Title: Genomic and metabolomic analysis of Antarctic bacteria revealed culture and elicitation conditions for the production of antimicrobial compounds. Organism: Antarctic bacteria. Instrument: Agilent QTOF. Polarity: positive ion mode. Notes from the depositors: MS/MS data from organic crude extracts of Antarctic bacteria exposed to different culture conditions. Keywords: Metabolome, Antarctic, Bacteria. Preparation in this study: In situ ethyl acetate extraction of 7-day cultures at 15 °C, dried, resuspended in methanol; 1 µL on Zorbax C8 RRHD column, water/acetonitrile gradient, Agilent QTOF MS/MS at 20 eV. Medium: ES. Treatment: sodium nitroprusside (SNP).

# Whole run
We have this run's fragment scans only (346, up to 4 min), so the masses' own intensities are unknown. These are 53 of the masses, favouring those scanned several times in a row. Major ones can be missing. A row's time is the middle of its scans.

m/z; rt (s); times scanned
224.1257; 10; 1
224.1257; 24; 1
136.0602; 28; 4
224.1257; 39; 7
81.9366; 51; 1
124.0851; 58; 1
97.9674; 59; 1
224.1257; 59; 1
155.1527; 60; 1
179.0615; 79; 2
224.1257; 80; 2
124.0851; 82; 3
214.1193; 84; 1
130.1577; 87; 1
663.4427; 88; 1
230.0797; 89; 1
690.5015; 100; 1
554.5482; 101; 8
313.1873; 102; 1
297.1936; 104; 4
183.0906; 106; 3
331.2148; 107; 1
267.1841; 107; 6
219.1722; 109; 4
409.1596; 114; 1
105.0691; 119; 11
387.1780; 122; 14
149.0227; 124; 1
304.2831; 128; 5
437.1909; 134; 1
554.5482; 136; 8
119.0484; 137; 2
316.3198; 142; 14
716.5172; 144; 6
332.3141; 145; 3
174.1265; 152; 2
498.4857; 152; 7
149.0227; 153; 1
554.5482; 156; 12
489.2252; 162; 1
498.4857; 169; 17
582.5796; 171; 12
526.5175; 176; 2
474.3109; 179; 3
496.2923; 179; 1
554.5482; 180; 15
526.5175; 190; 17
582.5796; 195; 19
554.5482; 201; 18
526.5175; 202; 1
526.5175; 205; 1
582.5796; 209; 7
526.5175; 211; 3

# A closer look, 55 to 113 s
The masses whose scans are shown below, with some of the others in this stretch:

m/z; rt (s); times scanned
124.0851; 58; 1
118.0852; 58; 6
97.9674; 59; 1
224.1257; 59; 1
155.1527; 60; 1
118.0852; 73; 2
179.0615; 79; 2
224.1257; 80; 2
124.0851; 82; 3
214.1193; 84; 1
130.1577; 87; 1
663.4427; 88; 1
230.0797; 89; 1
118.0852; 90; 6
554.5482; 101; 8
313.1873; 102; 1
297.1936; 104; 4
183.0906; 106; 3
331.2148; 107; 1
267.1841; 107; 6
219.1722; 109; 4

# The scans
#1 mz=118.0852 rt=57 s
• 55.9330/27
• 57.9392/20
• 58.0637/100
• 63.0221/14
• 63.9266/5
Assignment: Composition C5H12NO2+; not identified further.
Fragment ions: 58.0637 = C3H8N+ (C2H4O2 lost)

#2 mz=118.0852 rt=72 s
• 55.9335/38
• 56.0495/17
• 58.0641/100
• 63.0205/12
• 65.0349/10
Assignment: Composition C5H12NO2+; not identified further.
Fragment ions: 56.0495 = C3H6N+ (C2H6O2 lost); 58.0641 = C3H8N+ (C2H4O2 lost)

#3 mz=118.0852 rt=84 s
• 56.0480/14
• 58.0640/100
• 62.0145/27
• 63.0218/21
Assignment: Composition C5H12NO2+; not identified further.
Fragment ions: 56.0480 = C3H6N+ (C2H6O2 lost); 58.0640 = C3H8N+ (C2H4O2 lost)

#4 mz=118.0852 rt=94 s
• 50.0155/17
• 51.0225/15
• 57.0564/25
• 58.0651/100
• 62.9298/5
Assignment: Composition C5H12NO2+; not identified further.
Fragment ions: 51.0225 = C4H3+; 58.0651 = C3H8N+ (C2H4O2 lost)

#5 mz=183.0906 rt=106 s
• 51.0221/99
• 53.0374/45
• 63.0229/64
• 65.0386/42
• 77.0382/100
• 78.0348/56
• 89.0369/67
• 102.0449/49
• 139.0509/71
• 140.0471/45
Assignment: Likely formula C12H10N2 ([M+H]+, ion C12H11N2+).
Ranked candidates for C12H10N2 [M+H]+: 5,10-dihydrophenazine, c1ccc2c(c1)Nc1ccccc1N2 (0.07); 9H-carbazol-3-amine, Nc1ccc2[nH]c3ccccc3c2c1 (0.05); not listed (0.88)
Fragment ions: 51.0221 = C4H3+; 53.0374 = C4H5+; 63.0229 = C5H3+; 65.0386 = C5H5+; 77.0382 = C6H5+; 78.0348 = C5H4N+; 89.0369 = C7H5+ (C5H6N2 lost)

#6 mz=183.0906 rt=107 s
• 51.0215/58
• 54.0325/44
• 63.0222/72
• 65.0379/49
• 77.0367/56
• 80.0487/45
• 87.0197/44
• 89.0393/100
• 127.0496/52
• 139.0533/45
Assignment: Likely formula C12H10N2 ([M+H]+, ion C12H11N2+).
Fragment ions: 51.0215 = C4H3+; 54.0325 = C3H4N+; 63.0222 = C5H3+; 65.0379 = C5H5+; 77.0367 = C6H5+; 80.0487 = C5H6N+; 89.0393 = C7H5+ (C5H6N2 lost); 139.0533 = C11H7+ (CH4N2 lost)

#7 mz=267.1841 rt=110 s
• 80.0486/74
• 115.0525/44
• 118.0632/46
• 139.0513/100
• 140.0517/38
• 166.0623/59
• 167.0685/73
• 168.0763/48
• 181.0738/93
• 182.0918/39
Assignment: Composition C18H23N2+; not identified further. This scan alone may not settle the call. Much of the strong signal is not assigned to this ion.

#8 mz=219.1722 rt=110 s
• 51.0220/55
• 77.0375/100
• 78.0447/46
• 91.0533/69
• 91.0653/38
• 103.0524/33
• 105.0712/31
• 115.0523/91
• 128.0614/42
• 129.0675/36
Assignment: Likely formula C15H22O ([M+H]+, ion C15H23O+). This scan alone may not settle the call.
Fragment ions: 51.0220 = C4H3+; 77.0375 = C6H5+; 91.0533 = C7H7+; 103.0524 = C8H7+; 115.0523 = C9H7+

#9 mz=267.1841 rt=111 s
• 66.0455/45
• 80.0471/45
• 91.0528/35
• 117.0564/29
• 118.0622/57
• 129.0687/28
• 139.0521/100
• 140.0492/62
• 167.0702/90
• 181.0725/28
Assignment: Composition C18H23N2+; not identified further. This scan alone may not settle the call. Much of the strong signal is not assigned to this ion.

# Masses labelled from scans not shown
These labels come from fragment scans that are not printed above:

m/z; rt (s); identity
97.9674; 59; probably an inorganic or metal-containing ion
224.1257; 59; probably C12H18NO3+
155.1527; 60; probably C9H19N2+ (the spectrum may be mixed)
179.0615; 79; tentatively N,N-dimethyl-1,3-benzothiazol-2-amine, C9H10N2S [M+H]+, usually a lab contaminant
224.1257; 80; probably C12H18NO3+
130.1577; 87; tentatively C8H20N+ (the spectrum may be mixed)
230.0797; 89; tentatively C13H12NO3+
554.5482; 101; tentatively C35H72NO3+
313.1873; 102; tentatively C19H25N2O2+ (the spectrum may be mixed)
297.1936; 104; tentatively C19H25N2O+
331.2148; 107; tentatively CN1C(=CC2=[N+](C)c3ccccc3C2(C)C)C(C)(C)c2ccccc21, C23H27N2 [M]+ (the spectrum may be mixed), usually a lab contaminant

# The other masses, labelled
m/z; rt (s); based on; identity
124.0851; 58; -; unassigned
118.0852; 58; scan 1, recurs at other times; C5H12NO2+ (perhaps background, or a peak's tail)
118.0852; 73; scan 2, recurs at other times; C5H12NO2+ (perhaps background, or a peak's tail)
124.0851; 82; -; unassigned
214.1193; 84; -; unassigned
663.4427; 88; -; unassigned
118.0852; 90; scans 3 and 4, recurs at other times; C5H12NO2+ (perhaps background, or a peak's tail)
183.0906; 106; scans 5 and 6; probably C12H10N2 [M+H]+
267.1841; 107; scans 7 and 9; probably C18H23N2+ (the spectrum may be mixed)
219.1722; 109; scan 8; probably C15H22O [M+H]+